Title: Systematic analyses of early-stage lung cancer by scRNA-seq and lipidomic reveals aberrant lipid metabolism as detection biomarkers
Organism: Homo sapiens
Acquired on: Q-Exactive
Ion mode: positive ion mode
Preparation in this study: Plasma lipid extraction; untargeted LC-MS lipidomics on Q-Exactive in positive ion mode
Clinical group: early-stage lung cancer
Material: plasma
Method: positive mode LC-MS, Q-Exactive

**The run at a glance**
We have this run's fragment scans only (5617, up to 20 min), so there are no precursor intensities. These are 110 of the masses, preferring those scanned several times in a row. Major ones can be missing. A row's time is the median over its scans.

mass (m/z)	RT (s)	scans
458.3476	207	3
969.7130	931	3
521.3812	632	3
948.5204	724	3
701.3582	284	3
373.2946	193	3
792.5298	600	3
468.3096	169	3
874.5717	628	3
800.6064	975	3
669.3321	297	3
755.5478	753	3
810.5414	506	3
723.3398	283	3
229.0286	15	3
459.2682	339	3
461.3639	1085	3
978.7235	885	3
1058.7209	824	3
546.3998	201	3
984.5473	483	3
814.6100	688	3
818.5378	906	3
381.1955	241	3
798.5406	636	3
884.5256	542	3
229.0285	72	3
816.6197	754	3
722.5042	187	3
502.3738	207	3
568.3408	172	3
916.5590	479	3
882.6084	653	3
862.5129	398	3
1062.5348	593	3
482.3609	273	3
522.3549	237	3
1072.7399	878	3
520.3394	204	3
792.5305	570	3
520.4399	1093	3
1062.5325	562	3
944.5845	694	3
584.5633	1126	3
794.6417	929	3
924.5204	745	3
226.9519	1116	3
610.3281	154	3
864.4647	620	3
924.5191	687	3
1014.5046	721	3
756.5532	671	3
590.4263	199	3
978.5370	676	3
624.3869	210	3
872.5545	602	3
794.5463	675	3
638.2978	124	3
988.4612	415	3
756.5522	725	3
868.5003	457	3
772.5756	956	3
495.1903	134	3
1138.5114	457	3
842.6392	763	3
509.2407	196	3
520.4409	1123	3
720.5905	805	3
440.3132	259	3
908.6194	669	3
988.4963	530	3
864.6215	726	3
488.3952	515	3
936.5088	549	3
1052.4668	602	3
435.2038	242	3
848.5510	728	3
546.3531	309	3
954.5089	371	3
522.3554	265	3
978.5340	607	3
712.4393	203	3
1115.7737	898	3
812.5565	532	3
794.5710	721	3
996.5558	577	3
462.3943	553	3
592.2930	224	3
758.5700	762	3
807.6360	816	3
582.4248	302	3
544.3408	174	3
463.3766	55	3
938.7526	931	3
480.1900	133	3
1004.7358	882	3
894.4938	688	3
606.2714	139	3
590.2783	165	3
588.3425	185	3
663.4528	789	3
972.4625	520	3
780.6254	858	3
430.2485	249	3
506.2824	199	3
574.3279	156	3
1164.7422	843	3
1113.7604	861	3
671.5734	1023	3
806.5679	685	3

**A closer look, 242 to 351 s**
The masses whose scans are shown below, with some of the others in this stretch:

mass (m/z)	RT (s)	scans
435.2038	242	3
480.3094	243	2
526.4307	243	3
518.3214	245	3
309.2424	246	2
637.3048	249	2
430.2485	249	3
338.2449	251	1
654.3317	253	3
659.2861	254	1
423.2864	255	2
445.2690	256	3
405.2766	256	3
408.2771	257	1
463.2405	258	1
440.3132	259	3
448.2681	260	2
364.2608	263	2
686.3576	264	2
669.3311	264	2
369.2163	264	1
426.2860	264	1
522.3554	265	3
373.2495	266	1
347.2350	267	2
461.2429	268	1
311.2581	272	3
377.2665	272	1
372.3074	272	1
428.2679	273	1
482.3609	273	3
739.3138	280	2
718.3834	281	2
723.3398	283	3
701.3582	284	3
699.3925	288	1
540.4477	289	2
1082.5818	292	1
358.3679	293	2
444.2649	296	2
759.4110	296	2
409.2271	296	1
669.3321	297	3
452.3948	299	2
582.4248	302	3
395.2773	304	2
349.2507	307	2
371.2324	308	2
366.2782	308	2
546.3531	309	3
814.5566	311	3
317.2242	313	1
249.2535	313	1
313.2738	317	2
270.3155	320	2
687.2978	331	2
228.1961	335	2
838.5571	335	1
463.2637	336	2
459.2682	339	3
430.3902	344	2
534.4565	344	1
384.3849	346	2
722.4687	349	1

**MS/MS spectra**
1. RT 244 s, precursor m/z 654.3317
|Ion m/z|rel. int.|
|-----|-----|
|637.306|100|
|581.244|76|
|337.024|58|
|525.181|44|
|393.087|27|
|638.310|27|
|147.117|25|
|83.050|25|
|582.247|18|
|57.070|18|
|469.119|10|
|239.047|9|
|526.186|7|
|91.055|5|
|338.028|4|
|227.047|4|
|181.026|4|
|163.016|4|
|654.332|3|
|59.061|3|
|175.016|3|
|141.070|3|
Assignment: Tentatively CC(C)(C)c1ccc(OP2(=O)OCC3(CO2)COP(=O)(Oc2ccc(C(C)(C)C)cc2C(C)(C)C)OC3)c(C(C)(C)C)c1 (C33H50O8P2, [M+NH4]+).
Fragment ions: 57.070: C4H9+; 83.050: C5H7O+; 91.055: C7H7+; 147.117: C11H15+; 337.024: C11H15O8P2+; 393.087: C15H23O8P2+; 469.119: C21H27O8P2+ (loss of C12H27N); 525.181: C25H35O8P2+ (loss of C8H19N); 581.244: C29H43O8P2+ (loss of C4H11N); 637.306: C33H51O8P2+ (loss of NH3); 654.332: C33H54NO8P2+ precursor
Structure candidates for C33H50O8P2 [M+NH4]+, most likely first: CC(C)(C)c1ccc(OP2(=O)OCC3(CO2)COP(=O)(Oc2ccc(C(C)(C)C)cc2C(C)(C)C)OC3)c(C(C)(C)C)c1: 0.64; other: 0.36

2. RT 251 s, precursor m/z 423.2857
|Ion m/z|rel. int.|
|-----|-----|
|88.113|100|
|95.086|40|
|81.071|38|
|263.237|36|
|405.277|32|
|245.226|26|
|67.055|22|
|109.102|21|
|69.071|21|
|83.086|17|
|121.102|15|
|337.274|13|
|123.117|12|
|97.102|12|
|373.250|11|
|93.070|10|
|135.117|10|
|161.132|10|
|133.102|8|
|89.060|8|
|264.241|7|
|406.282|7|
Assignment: Best formula C23H38N2O5 as [M+H]+; not identified further.
Fragment ions: 67.055: C5H7+; 69.071: C5H9+; 81.071: C6H9+; 83.086: C6H11+; 88.113: C5H14N+; 93.070: C7H9+; 95.086: C7H11+; 97.102: C7H13+; 109.102: C8H13+; 121.102: C9H13+; 123.117: C9H15+; 133.102: C10H13+; 135.117: C10H15+; 161.132: C12H17+; 245.226: C18H29+ (loss of C5H10N2O5); 263.237: C18H31O+ (loss of C5H8N2O4); 373.250: C22H33N2O3+; 405.277: C23H37N2O4+ (loss of H2O)

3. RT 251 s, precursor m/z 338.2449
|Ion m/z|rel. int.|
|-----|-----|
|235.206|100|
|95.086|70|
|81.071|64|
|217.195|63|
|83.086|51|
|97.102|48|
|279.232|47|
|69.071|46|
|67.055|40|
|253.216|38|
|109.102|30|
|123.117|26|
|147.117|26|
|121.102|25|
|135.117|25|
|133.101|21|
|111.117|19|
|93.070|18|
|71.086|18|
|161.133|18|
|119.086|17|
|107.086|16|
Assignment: Small ions: 161.133 C12H17+, 135.117 C10H15+, 133.101 C10H13+, 123.117 C9H15+, 121.102 C9H13+, 119.086 C9H11+, 111.117 C8H15+, 109.102 C8H13+, 107.086 C8H11+, 97.102 C7H13+, 95.086 C7H11+, 93.070 C7H9+, 83.086 C6H11+, 81.071 C6H9+, 71.086 C5H11+, 69.071 C5H9+, 67.055 C5H7+. Formula candidates: C18H32N3O3+, score 0.16. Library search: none.

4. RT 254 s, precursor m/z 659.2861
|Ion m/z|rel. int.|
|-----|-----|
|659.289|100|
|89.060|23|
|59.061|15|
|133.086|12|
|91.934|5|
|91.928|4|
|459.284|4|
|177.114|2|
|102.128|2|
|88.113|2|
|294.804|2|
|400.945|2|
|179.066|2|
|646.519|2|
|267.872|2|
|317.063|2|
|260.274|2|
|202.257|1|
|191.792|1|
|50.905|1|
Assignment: Elutes with scan 1, and together they fit one molecule, C33H50O8P2, as [M+NH4]+ there and [M+Na]+ here. Tentatively CC(C)(C)c1ccc(OP2(=O)OCC3(CO2)COP(=O)(Oc2ccc(C(C)(C)C)cc2C(C)(C)C)OC3)c(C(C)(C)C)c1 (C33H50O8P2, [M+Na]+). Another ion of the same compound would help confirm this.

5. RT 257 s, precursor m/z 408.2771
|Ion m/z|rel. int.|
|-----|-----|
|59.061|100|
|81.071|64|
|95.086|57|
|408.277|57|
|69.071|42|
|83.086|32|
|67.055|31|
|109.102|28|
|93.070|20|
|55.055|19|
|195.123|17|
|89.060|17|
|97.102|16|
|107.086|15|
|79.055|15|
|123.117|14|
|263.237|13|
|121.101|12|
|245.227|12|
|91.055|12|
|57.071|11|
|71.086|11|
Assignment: Small ions: 123.117 C9H15+, 121.101 C9H13+, 109.102 C8H13+, 107.086 C8H11+, 97.102 C7H13+, 95.086 C7H11+, 93.070 C7H9+, 91.055 C7H7+, 89.060 C4H9O2+, 83.086 C6H11+, 81.071 C6H9+, 79.055 C6H7+, 71.086 C5H11+, 69.071 C5H9+, 67.055 C5H7+, 59.061 C2H7N2+, 57.071 C4H9+, 55.055 C4H7+. Commonly read as 89.060 (polyethylene glycol unit), though other structures fit. No confident formula. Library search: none.

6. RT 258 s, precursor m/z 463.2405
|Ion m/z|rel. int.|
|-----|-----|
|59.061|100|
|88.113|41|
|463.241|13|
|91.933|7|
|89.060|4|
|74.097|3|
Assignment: Small ions: 88.113 C5H14N+, 59.061 C2H7N2+. Formula candidates: C28H35N2O2S+, score 0.33. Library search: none.

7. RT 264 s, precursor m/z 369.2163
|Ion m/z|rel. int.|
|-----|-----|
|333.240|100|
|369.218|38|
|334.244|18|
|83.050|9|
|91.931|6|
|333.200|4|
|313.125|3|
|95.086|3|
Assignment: C19H35ClNaO3+; most likely C19H35ClO3 as [M+Na]+. No structure assigned.
Fragment ions: 83.050: C5H7O+; 333.240: C19H34NaO3+ (loss of HCl); 369.218: C19H35ClNaO3+ precursor

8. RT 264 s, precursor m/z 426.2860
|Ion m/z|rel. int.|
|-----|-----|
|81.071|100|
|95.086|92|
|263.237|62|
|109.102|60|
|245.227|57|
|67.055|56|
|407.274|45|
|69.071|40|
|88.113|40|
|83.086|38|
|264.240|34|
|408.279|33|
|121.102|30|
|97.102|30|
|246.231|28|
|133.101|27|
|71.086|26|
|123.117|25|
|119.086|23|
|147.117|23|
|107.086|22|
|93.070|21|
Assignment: Tentative composition C23H40NO6+.
Fragment ions: 67.055: C5H7+; 69.071: C5H9+; 71.086: C5H11+; 81.071: C6H9+; 83.086: C6H11+; 93.070: C7H9+; 95.086: C7H11+; 97.102: C7H13+; 107.086: C8H11+; 109.102: C8H13+; 119.086: C9H11+; 121.102: C9H13+; 123.117: C9H15+; 133.101: C10H13+; 147.117: C11H15+; 245.227: C18H29+ (loss of C5H11NO6); 263.237: C18H31O+ (loss of C5H9NO5); 408.279: C23H38NO5+ (loss of H2O)

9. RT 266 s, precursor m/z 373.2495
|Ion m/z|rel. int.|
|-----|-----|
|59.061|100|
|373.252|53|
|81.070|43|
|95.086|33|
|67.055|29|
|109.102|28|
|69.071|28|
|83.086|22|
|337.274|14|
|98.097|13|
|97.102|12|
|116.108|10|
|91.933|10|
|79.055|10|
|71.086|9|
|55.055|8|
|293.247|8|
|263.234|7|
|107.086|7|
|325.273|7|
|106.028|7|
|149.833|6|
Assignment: Precursor loses HCl to 337.274. Small ions: 109.102 C8H13+, 107.086 C8H11+, 98.097 C6H12N+, 97.102 C7H13+, 95.086 C7H11+, 83.086 C6H11+, 81.070 C6H9+, 79.055 C6H7+, 71.086 C5H11+, 69.071 C5H9+, 67.055 C5H7+, 59.061 C2H7N2+, 55.055 C4H7+. Formula candidates: C22H33N2O3+, score 0.21. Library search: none.

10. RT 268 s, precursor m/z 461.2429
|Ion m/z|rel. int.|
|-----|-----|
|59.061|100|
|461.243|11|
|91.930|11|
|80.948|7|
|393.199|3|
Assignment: Small ions: 59.061 C2H7N2+. Formula candidates: C28H33N2O4+, score 0.15. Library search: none.

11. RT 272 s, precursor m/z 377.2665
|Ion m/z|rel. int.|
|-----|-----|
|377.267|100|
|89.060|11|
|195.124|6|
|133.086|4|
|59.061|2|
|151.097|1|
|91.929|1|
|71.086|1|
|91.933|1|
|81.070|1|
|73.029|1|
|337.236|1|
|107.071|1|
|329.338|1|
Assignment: Lipid MG 18:2 (C21H38O4, [M+Na]+); chains and positions are not fixed. Another ion of the same compound would help confirm this.
Fragment ions: 71.086: C5H11+; 73.029: C3H5O2+; 81.070: C6H9+; 107.071: C4H11O3+; 151.097: C6H15O4+; 337.236: C18H34NaO4+ (loss of C3H4); 377.267: C21H38NaO4+ precursor

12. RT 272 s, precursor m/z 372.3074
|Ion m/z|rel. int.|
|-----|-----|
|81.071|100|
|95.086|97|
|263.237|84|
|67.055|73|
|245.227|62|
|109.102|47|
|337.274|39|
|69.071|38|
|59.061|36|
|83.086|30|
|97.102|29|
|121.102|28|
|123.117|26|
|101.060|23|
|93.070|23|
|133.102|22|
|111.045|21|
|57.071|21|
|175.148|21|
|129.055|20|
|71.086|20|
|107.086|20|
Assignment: A weak lead: MG 18:2, C21H38O4, [M+NH4]+.
Fragment ions: 57.071: C4H9+; 67.055: C5H7+; 69.071: C5H9+; 71.086: C5H11+; 81.071: C6H9+; 83.086: C6H11+; 93.070: C7H9+; 95.086: C7H11+; 97.102: C7H13+; 101.060: C5H9O2+; 107.086: C8H11+; 109.102: C8H13+; 111.045: C6H7O2+; 121.102: C9H13+; 123.117: C9H15+; 129.055: C6H9O3+; 133.102: C10H13+; 175.148: C13H19+; 245.227: C18H29+; 263.237: C18H31O+; 337.274: C21H37O3+ (loss of H2O + NH3)

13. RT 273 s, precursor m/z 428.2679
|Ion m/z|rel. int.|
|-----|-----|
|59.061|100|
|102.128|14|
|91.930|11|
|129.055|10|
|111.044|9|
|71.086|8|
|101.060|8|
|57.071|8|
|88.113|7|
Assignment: Small ions: 102.128 C6H16N+, 88.113 C5H14N+, 71.086 C5H11+, 59.061 C2H7N2+, 57.071 C4H9+. No confident formula. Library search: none.

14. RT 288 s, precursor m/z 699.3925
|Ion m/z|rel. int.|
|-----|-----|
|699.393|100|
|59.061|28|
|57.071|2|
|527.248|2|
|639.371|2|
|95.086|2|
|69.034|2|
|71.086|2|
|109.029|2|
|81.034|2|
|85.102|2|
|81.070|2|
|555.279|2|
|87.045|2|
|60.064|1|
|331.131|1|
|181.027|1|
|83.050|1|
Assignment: Small ions: 95.086 C7H11+, 87.045 C4H7O2+, 85.102 C6H13+, 81.070 C6H9+, 71.086 C5H11+, 59.061 C2H7N2+, 57.071 C4H9+. No confident formula. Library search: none.

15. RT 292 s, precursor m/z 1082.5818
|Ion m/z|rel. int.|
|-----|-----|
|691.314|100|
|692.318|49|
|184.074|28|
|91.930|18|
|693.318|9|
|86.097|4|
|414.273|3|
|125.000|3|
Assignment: Tentative composition C70H76N5O6+. Another ion of the same compound would help confirm this.
Fragment ions: 86.097: C5H12N+

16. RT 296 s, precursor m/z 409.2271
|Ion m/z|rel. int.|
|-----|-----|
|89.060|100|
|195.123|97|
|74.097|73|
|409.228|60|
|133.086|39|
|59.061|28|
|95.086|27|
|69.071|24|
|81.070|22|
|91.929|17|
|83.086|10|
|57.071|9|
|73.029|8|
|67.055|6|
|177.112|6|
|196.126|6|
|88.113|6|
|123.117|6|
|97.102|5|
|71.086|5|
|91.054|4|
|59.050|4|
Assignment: Small ions: 97.102 C7H13+, 95.086 C7H11+, 89.060 C4H9O2+, 88.113 C5H14N+, 83.086 C6H11+, 81.070 C6H9+, 74.097 C4H12N+, 73.029 C3H5O2+, 69.071 C5H9+, 67.055 C5H7+, 59.061 C2H7N2+, 57.071 C4H9+. Commonly read as 89.060 (polyethylene glycol unit), though other structures fit. No confident formula. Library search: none.

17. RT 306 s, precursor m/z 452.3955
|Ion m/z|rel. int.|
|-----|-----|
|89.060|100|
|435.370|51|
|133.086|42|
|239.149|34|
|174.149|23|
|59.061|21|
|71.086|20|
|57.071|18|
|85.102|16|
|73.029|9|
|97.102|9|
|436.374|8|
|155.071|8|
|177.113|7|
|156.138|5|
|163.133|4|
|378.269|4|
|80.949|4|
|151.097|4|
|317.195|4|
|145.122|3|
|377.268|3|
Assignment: Composition C24H54NO6+; not identified further. Class: Organooxygen compounds.
Fragment ions: 57.071: C4H9+; 71.086: C5H11+; 73.029: C3H5O2+; 85.102: C6H13+; 97.102: C7H13+; 155.071: C8H11O3+; 156.138: C9H18NO+; 163.133: C8H19O3+; 174.149: C9H20NO2+; 239.149: C10H23O6+; 435.370: C24H51O6+ (loss of NH3)

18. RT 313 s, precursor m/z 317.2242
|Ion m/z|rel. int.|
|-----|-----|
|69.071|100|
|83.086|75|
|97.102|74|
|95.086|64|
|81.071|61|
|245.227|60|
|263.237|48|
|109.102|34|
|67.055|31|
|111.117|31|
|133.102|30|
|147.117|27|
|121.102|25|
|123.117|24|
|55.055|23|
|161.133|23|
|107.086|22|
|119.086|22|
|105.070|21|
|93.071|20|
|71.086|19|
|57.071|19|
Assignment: Small ions: 161.133 C12H17+, 147.117 C11H15+, 133.102 C10H13+, 123.117 C9H15+, 121.102 C9H13+, 119.086 C9H11+, 111.117 C8H15+, 109.102 C8H13+, 107.086 C8H11+, 105.070 C8H9+, 97.102 C7H13+, 95.086 C7H11+, 93.071 C7H9+, 83.086 C6H11+, 81.071 C6H9+, 71.086 C5H11+, 69.071 C5H9+, 67.055 C5H7+, 57.071 C4H9+, 55.055 C4H7+. No confident formula. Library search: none.

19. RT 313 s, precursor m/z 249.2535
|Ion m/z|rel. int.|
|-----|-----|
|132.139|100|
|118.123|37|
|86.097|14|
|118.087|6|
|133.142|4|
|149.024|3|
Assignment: Small ions: 132.139 C7H18NO+, 118.123 C6H16NO+. No confident formula. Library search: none.

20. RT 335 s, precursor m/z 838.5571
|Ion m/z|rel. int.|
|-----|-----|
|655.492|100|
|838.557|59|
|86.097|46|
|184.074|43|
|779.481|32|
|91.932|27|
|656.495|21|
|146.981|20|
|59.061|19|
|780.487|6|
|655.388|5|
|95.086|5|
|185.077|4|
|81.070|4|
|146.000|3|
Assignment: Small ions: 95.086 C7H11+, 86.097 C5H12N+, 59.061 C2H7N2+. No confident formula. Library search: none.

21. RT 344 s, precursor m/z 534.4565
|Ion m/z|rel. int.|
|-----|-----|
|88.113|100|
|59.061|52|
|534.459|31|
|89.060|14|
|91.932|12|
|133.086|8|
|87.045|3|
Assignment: Small ions: 89.060 C4H9O2+, 88.113 C5H14N+, 59.061 C2H7N2+. No confident formula. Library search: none.

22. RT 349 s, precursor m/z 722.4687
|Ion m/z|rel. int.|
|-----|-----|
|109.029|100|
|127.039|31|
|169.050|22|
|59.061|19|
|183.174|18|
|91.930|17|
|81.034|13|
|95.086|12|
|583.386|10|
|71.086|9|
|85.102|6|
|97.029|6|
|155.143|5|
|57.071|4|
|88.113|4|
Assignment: C36H68NO13+; most likely C36H64O13 as [M+NH4]+. No structure assigned.
Fragment ions: 57.071: C4H9+; 71.086: C5H11+; 81.034: C5H5O+; 85.102: C6H13+; 95.086: C7H11+; 97.029: C5H5O2+; 109.029: C6H5O2+; 127.039: C6H7O3+; 155.143: C10H19O+; 169.050: C8H9O4+; 183.174: C12H23O+

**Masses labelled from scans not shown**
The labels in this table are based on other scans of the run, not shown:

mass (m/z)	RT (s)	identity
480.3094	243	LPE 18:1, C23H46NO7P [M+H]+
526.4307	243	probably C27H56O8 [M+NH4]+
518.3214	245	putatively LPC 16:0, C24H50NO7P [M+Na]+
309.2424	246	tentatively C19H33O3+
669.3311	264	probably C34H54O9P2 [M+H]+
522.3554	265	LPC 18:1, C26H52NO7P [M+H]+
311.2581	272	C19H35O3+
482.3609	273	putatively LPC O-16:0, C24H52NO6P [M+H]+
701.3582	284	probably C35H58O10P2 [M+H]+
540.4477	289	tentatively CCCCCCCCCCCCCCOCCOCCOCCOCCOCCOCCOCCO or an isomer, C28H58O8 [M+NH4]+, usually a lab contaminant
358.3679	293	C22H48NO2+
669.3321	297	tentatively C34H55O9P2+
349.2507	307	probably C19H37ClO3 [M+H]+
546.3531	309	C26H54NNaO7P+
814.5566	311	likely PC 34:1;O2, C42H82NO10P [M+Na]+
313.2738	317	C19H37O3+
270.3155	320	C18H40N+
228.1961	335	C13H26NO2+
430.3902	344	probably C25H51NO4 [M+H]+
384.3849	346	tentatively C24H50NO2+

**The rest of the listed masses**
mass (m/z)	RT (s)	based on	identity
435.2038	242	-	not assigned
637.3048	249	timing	probably [M+H]+ of the molecule that gives 654.3317 (C33H50O8P2), usually a lab contaminant
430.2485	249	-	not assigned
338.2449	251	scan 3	not assigned
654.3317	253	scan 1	tentatively CC(C)(C)c1ccc(OP2(=O)OCC3(CO2)COP(=O)(Oc2ccc(C(C)(C)C)cc2C(C)(C)C)OC3)c(C(C)(C)C)c1, C33H50O8P2 [M+NH4]+, usually a lab contaminant
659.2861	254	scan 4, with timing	probably [M+Na]+ of the molecule that gives 654.3317 (C33H50O8P2), usually a lab contaminant
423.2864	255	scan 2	probably C23H38N2O5 [M+H]+
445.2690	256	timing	probably [M+Na]+ of the molecule that gives 423.2864 (C23H38N2O5)
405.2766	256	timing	probably [M+H-H2O]+ of the molecule that gives 423.2864 (C23H38N2O5)
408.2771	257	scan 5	not assigned
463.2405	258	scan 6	not assigned
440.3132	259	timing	probably [M+NH4]+ of the molecule that gives 423.2864 (C23H38N2O5)
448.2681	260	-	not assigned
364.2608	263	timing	probably [M+NH4]+ of the molecule that gives 369.2163 (C19H35ClO3)
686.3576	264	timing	probably [M+NH4]+ of the molecule that gives 669.3311 (C34H54O9P2)
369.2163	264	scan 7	probably C19H35ClO3 [M+Na]+
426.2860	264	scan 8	tentatively C23H40NO6+
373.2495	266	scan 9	not assigned
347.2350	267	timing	probably [M+H]+ of the molecule that gives 369.2163 (C19H35ClO3)
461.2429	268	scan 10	not assigned
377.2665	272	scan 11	likely MG 18:2, C21H38O4 [M+Na]+
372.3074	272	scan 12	tentatively MG 18:2, C21H38O4 [M+NH4]+
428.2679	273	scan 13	not assigned
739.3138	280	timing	probably [M+K]+ of the molecule that gives 701.3582 (C35H58O10P2)
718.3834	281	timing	probably [M+NH4]+ of the molecule that gives 701.3582 (C35H58O10P2)
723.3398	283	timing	probably [M+Na]+ of the molecule that gives 701.3582 (C35H58O10P2)
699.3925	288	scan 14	not assigned
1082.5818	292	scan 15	tentatively C70H76N5O6+
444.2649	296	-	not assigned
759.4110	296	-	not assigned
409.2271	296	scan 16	not assigned
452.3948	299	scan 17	C24H54NO6+
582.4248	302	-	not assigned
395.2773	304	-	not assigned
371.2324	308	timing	probably [M+Na]+ of the molecule that gives 349.2507 (C19H37ClO3)
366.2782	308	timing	probably [M+NH4]+ of the molecule that gives 349.2507 (C19H37ClO3)
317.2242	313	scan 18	not assigned
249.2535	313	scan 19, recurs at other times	not assigned (perhaps background, or a peak's tail)
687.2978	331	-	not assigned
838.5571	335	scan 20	not assigned
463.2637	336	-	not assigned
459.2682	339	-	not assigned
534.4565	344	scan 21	not assigned
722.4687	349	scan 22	probably C36H64O13 [M+NH4]+

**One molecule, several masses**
- At 253 s, 3 masses probably come from one molecule, tentatively CC(C)(C)c1ccc(OP2(=O)OCC3(CO2)COP(=O)(Oc2ccc(C(C)(C)C)cc2C(C)(C)C)OC3)c(C(C)(C)C)c1 (C33H50O8P2), usually a lab contaminant: 654.3317 [M+NH4]+, 637.3048 [M+H]+ and 659.2861 [M+Na]+.
- At 255 s, 4 masses probably come from one molecule, C23H38N2O5: 423.2864 [M+H]+, 445.2690 [M+Na]+, 440.3132 [M+NH4]+ and 405.2766 [M+H-H2O]+.
- At 264 s, 2 masses probably come from one molecule, C34H54O9P2: 669.3311 [M+H]+ and 686.3576 [M+NH4]+.
- At 264 s, 3 masses probably come from one molecule, C19H35ClO3: 369.2163 [M+Na]+, 347.2350 [M+H]+ and 364.2608 [M+NH4]+.
- At 284 s, 4 masses probably come from one molecule, C35H58O10P2: 701.3582 [M+H]+, 723.3398 [M+Na]+, 718.3834 [M+NH4]+ and 739.3138 [M+K]+.
- At 307 s, 3 masses probably come from one molecule, C19H37ClO3: 349.2507 [M+H]+, 371.2324 [M+Na]+ and 366.2782 [M+NH4]+.